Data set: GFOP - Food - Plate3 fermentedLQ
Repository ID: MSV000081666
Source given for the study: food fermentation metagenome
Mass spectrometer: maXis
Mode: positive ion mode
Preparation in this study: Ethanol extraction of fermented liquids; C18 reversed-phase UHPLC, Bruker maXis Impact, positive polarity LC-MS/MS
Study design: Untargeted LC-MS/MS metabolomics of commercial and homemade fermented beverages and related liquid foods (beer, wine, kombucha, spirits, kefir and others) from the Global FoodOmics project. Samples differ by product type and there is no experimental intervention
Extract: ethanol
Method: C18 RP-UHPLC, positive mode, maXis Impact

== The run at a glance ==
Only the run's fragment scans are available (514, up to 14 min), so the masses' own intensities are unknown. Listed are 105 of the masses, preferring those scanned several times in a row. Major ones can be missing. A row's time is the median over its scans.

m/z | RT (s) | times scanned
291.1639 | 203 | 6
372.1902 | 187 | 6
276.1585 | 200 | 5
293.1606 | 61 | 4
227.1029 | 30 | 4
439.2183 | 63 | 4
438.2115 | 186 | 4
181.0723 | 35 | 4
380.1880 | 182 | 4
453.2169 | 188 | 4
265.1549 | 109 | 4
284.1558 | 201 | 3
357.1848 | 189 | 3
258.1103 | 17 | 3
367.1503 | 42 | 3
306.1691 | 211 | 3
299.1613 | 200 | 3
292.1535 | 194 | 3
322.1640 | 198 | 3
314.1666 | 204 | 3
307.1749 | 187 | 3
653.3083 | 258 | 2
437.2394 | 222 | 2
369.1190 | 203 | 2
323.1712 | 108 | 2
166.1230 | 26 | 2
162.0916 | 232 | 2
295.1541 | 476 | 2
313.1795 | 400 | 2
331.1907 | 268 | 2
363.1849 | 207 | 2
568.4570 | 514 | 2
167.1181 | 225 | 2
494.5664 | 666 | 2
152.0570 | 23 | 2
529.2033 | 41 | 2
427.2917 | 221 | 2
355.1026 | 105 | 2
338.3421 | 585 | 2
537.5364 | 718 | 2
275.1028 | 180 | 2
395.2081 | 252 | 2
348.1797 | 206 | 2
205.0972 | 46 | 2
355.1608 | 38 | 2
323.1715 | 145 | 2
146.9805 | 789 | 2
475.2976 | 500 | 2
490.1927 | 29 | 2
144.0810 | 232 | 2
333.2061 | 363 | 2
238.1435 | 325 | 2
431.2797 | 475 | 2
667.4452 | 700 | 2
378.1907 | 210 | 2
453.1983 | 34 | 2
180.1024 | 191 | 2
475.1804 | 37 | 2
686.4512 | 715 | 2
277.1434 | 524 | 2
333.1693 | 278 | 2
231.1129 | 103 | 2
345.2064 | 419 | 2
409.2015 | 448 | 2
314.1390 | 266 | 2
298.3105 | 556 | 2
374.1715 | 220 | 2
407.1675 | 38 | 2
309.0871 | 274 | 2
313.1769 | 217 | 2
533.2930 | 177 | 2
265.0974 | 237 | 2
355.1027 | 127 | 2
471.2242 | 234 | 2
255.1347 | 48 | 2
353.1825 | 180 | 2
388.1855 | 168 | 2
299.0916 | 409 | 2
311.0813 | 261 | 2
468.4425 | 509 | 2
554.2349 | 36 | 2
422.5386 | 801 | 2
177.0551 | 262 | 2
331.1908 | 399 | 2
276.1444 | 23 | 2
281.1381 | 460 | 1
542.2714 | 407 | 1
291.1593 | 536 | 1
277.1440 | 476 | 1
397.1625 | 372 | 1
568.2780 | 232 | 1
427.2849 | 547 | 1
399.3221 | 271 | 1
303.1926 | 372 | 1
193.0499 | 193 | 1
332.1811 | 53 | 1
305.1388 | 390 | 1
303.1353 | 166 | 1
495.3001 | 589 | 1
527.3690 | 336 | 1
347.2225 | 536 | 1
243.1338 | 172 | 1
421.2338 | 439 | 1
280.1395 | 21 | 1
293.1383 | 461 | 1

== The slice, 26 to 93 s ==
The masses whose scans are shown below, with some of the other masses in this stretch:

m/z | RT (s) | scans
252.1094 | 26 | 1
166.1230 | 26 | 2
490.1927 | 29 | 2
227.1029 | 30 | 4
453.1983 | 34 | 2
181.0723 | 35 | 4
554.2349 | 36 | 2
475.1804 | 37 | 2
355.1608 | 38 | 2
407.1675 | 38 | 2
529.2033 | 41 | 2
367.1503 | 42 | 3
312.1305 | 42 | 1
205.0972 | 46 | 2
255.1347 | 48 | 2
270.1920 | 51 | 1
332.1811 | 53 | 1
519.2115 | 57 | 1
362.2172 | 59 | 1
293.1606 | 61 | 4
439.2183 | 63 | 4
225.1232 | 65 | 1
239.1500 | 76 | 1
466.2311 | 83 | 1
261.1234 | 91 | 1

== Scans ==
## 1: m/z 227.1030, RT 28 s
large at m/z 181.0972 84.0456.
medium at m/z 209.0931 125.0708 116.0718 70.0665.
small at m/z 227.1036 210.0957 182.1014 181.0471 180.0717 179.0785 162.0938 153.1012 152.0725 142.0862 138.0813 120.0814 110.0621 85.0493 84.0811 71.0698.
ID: Tentatively PyroGlu-Pro, O=C1CCC(C(=O)N2CCCC2C(=O)O)N1 or a related isomer (C10H14N2O4, [M+H]+). A better scan would help confirm this.
Annotated peaks: m/z 116.0718 C5H10NO2+ | m/z 125.0708 C6H9N2O+ | m/z 142.0862 C7H12NO2+ loss of C3H3NO2 | m/z 181.0972 C9H13N2O2+ loss of CH2O2 | m/z 209.0931 C10H13N2O3+ loss of H2O | m/z 227.1036 C10H15N2O4+ precursor

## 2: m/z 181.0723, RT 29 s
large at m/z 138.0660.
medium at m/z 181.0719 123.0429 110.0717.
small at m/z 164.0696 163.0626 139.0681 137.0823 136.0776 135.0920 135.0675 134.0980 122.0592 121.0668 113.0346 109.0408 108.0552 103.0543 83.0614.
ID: Likely Theobromine, Cn1cnc2c1c(=O)[nH]c(=O)n2C (C7H8N4O2, [M+H]+).
Annotated peaks: m/z 83.0614 C4H7N2+ loss of C3H2N2O2 | m/z 108.0552 C5H6N3+ loss of C2H3NO2 | m/z 110.0717 C5H8N3+ loss of C2HNO2 | m/z 113.0346 C4H5N2O2+ loss of C3H4N2 | m/z 123.0429 C5H5N3O+• | m/z 135.0675 C6H7N4+ loss of CH2O2 | m/z 137.0823 C6H9N4+ loss of CO2 | m/z 138.0660 C6H8N3O+ loss of HNCO | m/z 163.0626 C7H7N4O+ loss of H2O | m/z 181.0719 C7H9N4O2+ precursor
Candidates for C7H8N4O2 [M+H]+, with the chance of each: Theobromine, Cn1cnc2c1c(=O)[nH]c(=O)n2C: 88% | none of these: 12%

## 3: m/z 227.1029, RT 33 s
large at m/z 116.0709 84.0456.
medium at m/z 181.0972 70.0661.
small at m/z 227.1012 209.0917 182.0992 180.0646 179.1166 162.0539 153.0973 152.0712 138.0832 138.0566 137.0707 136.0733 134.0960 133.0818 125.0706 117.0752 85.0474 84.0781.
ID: C10H15N2O4+; most likely C10H14N2O4 as [M+H]+. No structure assigned. Class: Carboxylic acids and derivatives. A better scan would help confirm this.
Annotated peaks: m/z 70.0661 C4H8N+ | m/z 116.0709 C5H10NO2+ | m/z 125.0706 C6H9N2O+ | m/z 181.0972 C9H13N2O2+ loss of CH2O2 | m/z 209.0917 C10H13N2O3+ loss of H2O | m/z 227.1012 C10H15N2O4+ precursor
Candidates for C10H14N2O4 [M+H]+, with the chance of each: Cyclo(Pro-Glu), O=C(O)CCC1NC(=O)C2CCCN2C1=O: 48% | CC(C(=O)O)N1CC(=O)N2CCCC2C1=O: 4% | none of these: 48%

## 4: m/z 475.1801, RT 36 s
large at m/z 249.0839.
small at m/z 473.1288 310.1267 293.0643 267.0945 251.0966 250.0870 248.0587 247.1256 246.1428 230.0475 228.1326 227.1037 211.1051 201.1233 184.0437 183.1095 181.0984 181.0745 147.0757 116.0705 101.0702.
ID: Tentatively PyroGlu-Pro, O=C1CCC(C(=O)N2CCCC2C(=O)O)N1 or a related isomer (C10H14N2O4, [2M+Na]+). This ion alone may not settle the call.
Annotated peaks: m/z 116.0705 C5H10NO2+ | m/z 181.0745 C10H10N2Na+ | m/z 201.1233 C9H17N2O3+ | m/z 227.1037 C10H15N2O4+ | m/z 249.0839 C7H13N4O6+ | m/z 251.0966 C5H16N4NaO6+ | m/z 293.0643 C12H14NaO7+ | m/z 310.1267 C13H21NNaO6+

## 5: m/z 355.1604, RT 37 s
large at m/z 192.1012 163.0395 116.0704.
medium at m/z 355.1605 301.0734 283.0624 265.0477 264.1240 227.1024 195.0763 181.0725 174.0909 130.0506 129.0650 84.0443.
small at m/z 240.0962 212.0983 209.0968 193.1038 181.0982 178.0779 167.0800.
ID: Best ion formula, uncertain: C15H23N4O6+. A better scan would help confirm this.
Annotated peaks: m/z 84.0443 C4H6NO+ | m/z 116.0704 C5H10NO2+ | m/z 130.0506 C5H8NO3+ | m/z 163.0395 C9H7O3+ | m/z 174.0909 C11H12NO+ | m/z 181.0725 C7H9N4O2+ | m/z 181.0982 C9H13N2O2+ | m/z 192.1012 C9H12N4O+• | m/z 195.0763 C9H11N2O3+ | m/z 227.1024 C10H15N2O4+ | m/z 264.1240 C14H18NO4+ loss of CH5N3O2 | m/z 355.1605 C15H23N4O6+ precursor

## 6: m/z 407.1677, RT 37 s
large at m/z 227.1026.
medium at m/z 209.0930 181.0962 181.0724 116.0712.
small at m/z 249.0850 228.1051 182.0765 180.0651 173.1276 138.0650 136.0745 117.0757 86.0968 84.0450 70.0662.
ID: Low-mass fragments fit 116.0712 C5H10NO2+, 84.0450 C4H6NO+.

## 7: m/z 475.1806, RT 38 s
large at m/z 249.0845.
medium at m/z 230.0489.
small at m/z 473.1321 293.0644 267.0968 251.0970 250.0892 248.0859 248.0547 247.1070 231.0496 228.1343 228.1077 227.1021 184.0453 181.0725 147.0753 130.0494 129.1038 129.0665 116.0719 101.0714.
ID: Tentatively PyroGlu-Pro, O=C1CCC(C(=O)N2CCCC2C(=O)O)N1 or a related isomer (C10H14N2O4, [2M+Na]+). This ion alone may not settle the call.
Annotated peaks: m/z 181.0725 C7H9N4O2+ | m/z 184.0453 C4H10NO7+ | m/z 228.1343 C10H18N3O3+ | m/z 249.0845 C10H14N2NaO4+ | m/z 251.0970 C5H16N4NaO6+ | m/z 293.0644 C12H14NaO7+

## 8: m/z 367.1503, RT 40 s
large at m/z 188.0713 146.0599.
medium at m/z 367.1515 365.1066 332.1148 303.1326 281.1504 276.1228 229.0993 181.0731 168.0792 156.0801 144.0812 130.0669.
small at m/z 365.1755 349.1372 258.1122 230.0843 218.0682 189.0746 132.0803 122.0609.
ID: [M+H]+ of C17H22N2O7; best candidate, uncertain: 1-beta-D-Glucopyranosyl-L-tryptophan, NC(Cc1cn(C2OC(CO)C(O)C(O)C2O)c2ccccc12)C(=O)O.
Annotated peaks: m/z 122.0609 C7H8NO+ | m/z 132.0803 C9H10N+ | m/z 144.0812 C10H10N+ | m/z 146.0599 C9H8NO+ | m/z 168.0792 C9H12O3+• | m/z 181.0731 C9H11NO3+• | m/z 188.0713 C11H10NO2+ | m/z 258.1122 C15H16NO3+ | m/z 276.1228 C15H18NO4+ loss of C2H5NO3 | m/z 281.1504 C14H21N2O4+ loss of C3H2O3 | m/z 303.1326 C13H21NO7+• | m/z 367.1515 C17H23N2O7+ precursor
Candidates for C17H22N2O7 [M+H]+, with the chance of each: 1-beta-D-Glucopyranosyl-L-tryptophan, NC(Cc1cn(C2OC(CO)C(O)C(O)C2O)c2ccccc12)C(=O)O: 68% | Tryptophan 2-C-mannoside, NC(Cc1c(C2OC(CO)C(O)C(O)C2O)[nH]c2ccccc12)C(=O)O: 9% | none of these: 23%

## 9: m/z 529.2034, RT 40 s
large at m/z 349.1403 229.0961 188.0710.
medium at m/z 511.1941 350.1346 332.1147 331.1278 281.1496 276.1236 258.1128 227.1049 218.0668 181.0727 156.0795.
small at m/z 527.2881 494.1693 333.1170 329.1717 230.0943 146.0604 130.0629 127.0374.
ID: C23H33N2O12+; most likely C23H32N2O12 as [M+H]+. No structure assigned.
Annotated peaks: m/z 146.0604 C9H8NO+ | m/z 188.0710 C11H10NO2+ | m/z 218.0668 C8H12NO6+ | m/z 230.0943 C14H14O3+• | m/z 258.1128 C15H16NO3+ | m/z 276.1236 C15H18NO4+ | m/z 281.1496 C14H21N2O4+ | m/z 329.1717 C15H25N2O6+ | m/z 331.1278 C14H21NO8+• | m/z 332.1147 C17H18NO6+ | m/z 349.1403 C17H21N2O6+ | m/z 511.1941 C23H31N2O11+ loss of H2O

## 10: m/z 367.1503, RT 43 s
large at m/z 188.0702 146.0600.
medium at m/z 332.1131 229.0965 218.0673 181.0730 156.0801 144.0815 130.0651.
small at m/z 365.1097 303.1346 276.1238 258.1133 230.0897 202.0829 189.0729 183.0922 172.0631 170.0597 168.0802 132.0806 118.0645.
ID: Likely 1-beta-D-Glucopyranosyl-L-tryptophan, NC(Cc1cn(C2OC(CO)C(O)C(O)C2O)c2ccccc12)C(=O)O (C17H22N2O7, [M+H]+).
Annotated peaks: m/z 118.0645 C8H8N+ | m/z 130.0651 C9H8N+ indolylmethyl (quinolinium) | m/z 132.0806 C9H10N+ | m/z 144.0815 C10H10N+ | m/z 146.0600 C9H8NO+ | m/z 156.0801 C11H10N+ | m/z 168.0802 C12H10N+ | m/z 170.0597 C11H8NO+ | m/z 172.0631 C10H8N2O+• | m/z 181.0730 C9H11NO3+• | m/z 183.0922 C12H11N2+ | m/z 188.0702 C11H10NO2+ | m/z 218.0673 C8H12NO6+ | m/z 258.1133 C15H16NO3+ | m/z 276.1238 C15H18NO4+ loss of C2H5NO3 | m/z 303.1346 C16H19N2O4+ loss of CH2O2 + H2O | m/z 332.1131 C17H18NO6+ loss of H2O + NH3
Candidates for C17H22N2O7 [M+H]+, with the chance of each: 1-beta-D-Glucopyranosyl-L-tryptophan, NC(Cc1cn(C2OC(CO)C(O)C(O)C2O)c2ccccc12)C(=O)O: 71% | Tryptophan 2-C-mannoside, NC(Cc1c(C2OC(CO)C(O)C(O)C2O)[nH]c2ccccc12)C(=O)O: 9% | none of these: 20%

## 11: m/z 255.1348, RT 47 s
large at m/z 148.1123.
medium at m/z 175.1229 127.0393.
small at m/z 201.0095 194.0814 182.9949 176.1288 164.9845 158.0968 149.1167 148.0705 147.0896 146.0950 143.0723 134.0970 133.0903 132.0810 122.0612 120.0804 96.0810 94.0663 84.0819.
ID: C12H19N2O4+; most likely C12H18N2O4 as [M+H]+. No structure assigned.
Annotated peaks: m/z 84.0819 C5H10N+ | m/z 94.0663 C6H8N+ | m/z 96.0810 C6H10N+ | m/z 120.0804 C8H10N+ | m/z 122.0612 C7H8NO+ | m/z 127.0393 C6H7O3+ | m/z 132.0810 C9H10N+ | m/z 134.0970 C9H12N+ | m/z 148.1123 C10H14N+ | m/z 158.0968 C11H12N+ | m/z 175.1229 C11H15N2+ loss of CH4O4 | m/z 194.0814 C10H12NO3+ loss of C2H7NO

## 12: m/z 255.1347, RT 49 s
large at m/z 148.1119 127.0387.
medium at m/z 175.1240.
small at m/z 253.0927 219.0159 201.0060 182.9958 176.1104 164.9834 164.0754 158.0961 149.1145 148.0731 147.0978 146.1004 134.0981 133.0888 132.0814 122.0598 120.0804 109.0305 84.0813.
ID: C12H19N2O4+; most likely C12H18N2O4 as [M+H]+. No structure assigned.
Annotated peaks: m/z 84.0813 C5H10N+ | m/z 120.0804 C8H10N+ | m/z 122.0598 C7H8NO+ | m/z 127.0387 C6H7O3+ | m/z 132.0814 C9H10N+ | m/z 133.0888 C9H11N+• | m/z 148.1119 C10H14N+ | m/z 158.0961 C11H12N+ | m/z 175.1240 C11H15N2+ loss of CH4O4

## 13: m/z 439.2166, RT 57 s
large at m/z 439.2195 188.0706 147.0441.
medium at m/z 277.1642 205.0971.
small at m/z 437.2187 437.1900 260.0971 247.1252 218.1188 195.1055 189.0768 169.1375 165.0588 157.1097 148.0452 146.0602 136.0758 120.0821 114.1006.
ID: Mass differences fit C6H10O5 to 277.1642. Low-mass fragments fit 136.0758 C8H10NO+.

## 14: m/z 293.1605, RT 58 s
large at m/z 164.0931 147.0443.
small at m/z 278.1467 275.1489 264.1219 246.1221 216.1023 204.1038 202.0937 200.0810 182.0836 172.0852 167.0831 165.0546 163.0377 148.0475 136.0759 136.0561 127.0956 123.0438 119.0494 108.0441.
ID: Best ion formula, uncertain: C14H21N4O3+.

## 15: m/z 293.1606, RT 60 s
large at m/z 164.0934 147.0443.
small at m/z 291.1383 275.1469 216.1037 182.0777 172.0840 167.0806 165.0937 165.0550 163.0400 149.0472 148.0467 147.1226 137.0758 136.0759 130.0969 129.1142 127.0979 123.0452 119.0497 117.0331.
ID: [M+H]+ of C14H20N4O3; best candidate, uncertain: N=C(N)NCC(O)CCNC(=O)C=Cc1ccc(O)cc1.
Annotated peaks: m/z 119.0497 C8H7O+ | m/z 136.0759 C8H10NO+ | m/z 147.0443 C9H7O2+ | m/z 163.0400 C9H7O3+
Candidates for C14H20N4O3 [M+H]+, with the chance of each: N=C(N)NCC(O)CCNC(=O)C=Cc1ccc(O)cc1: 52% | NC(N)=NCCC(O)CNC(=O)C=Cc1ccc(O)cc1: 3% | none of these: 45%

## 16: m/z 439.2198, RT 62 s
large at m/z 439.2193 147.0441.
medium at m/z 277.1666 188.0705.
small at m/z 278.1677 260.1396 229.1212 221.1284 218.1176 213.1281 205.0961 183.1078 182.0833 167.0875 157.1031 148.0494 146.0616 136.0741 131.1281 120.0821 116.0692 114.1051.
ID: C20H31N4O7+; most likely C20H30N4O7 as [M+H]+. No structure assigned. A better scan would help confirm this.
Annotated peaks: m/z 147.0441 C9H7O2+ | m/z 188.0705 C11H10NO2+ | m/z 213.1281 C15H17O+ | m/z 218.1176 C13H16NO2+ | m/z 221.1284 C12H17N2O2+ | m/z 260.1396 C14H18N3O2+ | m/z 277.1666 C14H21N4O2+
Candidates for C20H30N4O7 [M+H]+, with the chance of each: N=C(N)NCCCCNC(=O)C=Cc1ccc(OC2OC(CO)C(O)C(O)C2O)cc1 (in silico): 16% | none of these: 84%

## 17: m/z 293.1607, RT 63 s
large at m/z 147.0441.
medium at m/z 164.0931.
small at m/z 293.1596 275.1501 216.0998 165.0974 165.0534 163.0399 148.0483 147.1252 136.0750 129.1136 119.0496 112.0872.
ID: [M+H]+ of C14H20N4O3; best candidate, uncertain: N=C(N)NCC(O)CCNC(=O)C=Cc1ccc(O)cc1.
Annotated peaks: m/z 119.0496 C8H7O+ | m/z 147.0441 C9H7O2+ | m/z 293.1596 C14H21N4O3+ precursor
Candidates for C14H20N4O3 [M+H]+, with the chance of each: N=C(N)NCC(O)CCNC(=O)C=Cc1ccc(O)cc1: 54% | NC(N)=NCCC(O)CNC(=O)C=Cc1ccc(O)cc1: 3% | none of these: 43%

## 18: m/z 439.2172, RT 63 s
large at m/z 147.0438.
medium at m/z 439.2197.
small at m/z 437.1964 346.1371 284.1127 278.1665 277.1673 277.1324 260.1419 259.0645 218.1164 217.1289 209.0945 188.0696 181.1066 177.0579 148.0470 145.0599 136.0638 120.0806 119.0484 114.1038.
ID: C20H31N4O7+; most likely C20H30N4O7 as [M+H]+. No structure assigned.
Annotated peaks: m/z 147.0438 C9H7O2+ | m/z 277.1673 C14H21N4O2+ | m/z 439.2197 C20H31N4O7+ precursor
Candidates for C20H30N4O7 [M+H]+, with the chance of each: N=C(N)NCCCCNC(=O)C=Cc1ccc(OC2OC(CO)C(O)C(O)C2O)cc1 (in silico): 20% | none of these: 80%

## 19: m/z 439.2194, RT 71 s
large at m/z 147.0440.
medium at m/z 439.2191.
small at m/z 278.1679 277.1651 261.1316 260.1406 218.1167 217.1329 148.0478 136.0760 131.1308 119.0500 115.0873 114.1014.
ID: C20H31N4O7+; most likely C20H30N4O7 as [M+H]+. No structure assigned.
Annotated peaks: m/z 147.0440 C9H7O2+ | m/z 260.1406 C14H18N3O2+ | m/z 277.1651 C13H25O6+ | m/z 439.2191 C20H31N4O7+ precursor
Candidates for C20H30N4O7 [M+H]+, with the chance of each: N=C(N)NCCCCNC(=O)C=Cc1ccc(OC2OC(CO)C(O)C(O)C2O)cc1 (in silico): 21% | none of these: 79%

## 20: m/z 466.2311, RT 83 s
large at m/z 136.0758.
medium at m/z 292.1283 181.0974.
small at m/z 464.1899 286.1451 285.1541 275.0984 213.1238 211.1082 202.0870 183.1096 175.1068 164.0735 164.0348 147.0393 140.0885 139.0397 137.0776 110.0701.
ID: Low-mass fragments fit 139.0397 C7H7O3+, 136.0758 C8H10NO+. Possible markers: 136.0758 (tyrosine immonium).

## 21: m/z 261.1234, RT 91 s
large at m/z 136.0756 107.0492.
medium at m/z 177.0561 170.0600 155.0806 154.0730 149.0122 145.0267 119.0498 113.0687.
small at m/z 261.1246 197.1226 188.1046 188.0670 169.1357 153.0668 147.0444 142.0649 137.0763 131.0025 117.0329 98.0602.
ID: Mass differences fit C3H9NO2 to 170.0600. Low-mass fragments fit 142.0649 C10H8N+, 136.0756 C8H10NO+, 107.0492 C7H7O+, 98.0602 C5H8NO+. Possible markers: 136.0756 (tyrosine immonium).

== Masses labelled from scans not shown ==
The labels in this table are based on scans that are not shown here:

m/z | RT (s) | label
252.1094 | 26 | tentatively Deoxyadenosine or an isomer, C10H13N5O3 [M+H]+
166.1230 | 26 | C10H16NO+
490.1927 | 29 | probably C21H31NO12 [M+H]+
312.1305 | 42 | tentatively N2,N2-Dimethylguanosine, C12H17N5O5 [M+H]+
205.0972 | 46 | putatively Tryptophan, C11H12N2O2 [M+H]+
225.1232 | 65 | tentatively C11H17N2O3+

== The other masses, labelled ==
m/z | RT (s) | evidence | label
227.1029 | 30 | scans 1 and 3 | tentatively PyroGlu-Pro or an isomer, C10H14N2O4 [M+H]+
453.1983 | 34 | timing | probably [2M+H]+ of the molecule that gives 227.1029 (tentatively PyroGlu-Pro or an isomer)
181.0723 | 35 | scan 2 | likely Theobromine, C7H8N4O2 [M+H]+
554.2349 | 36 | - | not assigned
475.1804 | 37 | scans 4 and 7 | tentatively PyroGlu-Pro or an isomer, C10H14N2O4 [2M+Na]+
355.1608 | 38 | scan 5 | tentatively C15H23N4O6+
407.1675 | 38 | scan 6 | not assigned
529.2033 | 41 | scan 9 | probably C23H32N2O12 [M+H]+
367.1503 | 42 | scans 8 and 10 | likely 1-beta-D-Glucopyranosyl-L-tryptophan, C17H22N2O7 [M+H]+
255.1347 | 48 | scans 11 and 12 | probably C12H18N2O4 [M+H]+
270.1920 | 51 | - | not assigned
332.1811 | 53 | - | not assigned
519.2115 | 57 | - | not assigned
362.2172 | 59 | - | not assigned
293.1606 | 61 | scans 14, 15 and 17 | tentatively N=C(N)NCC(O)CCNC(=O)C=Cc1ccc(O)cc1, C14H20N4O3 [M+H]+
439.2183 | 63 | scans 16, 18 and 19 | probably C20H30N4O7 [M+H]+
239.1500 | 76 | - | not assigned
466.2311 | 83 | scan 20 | not assigned
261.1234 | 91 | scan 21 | not assigned

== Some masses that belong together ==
- At 30 s, 2 masses probably come from one molecule, tentatively PyroGlu-Pro or an isomer (C10H14N2O4): 227.1029 [M+H]+ and 453.1983 [2M+H]+.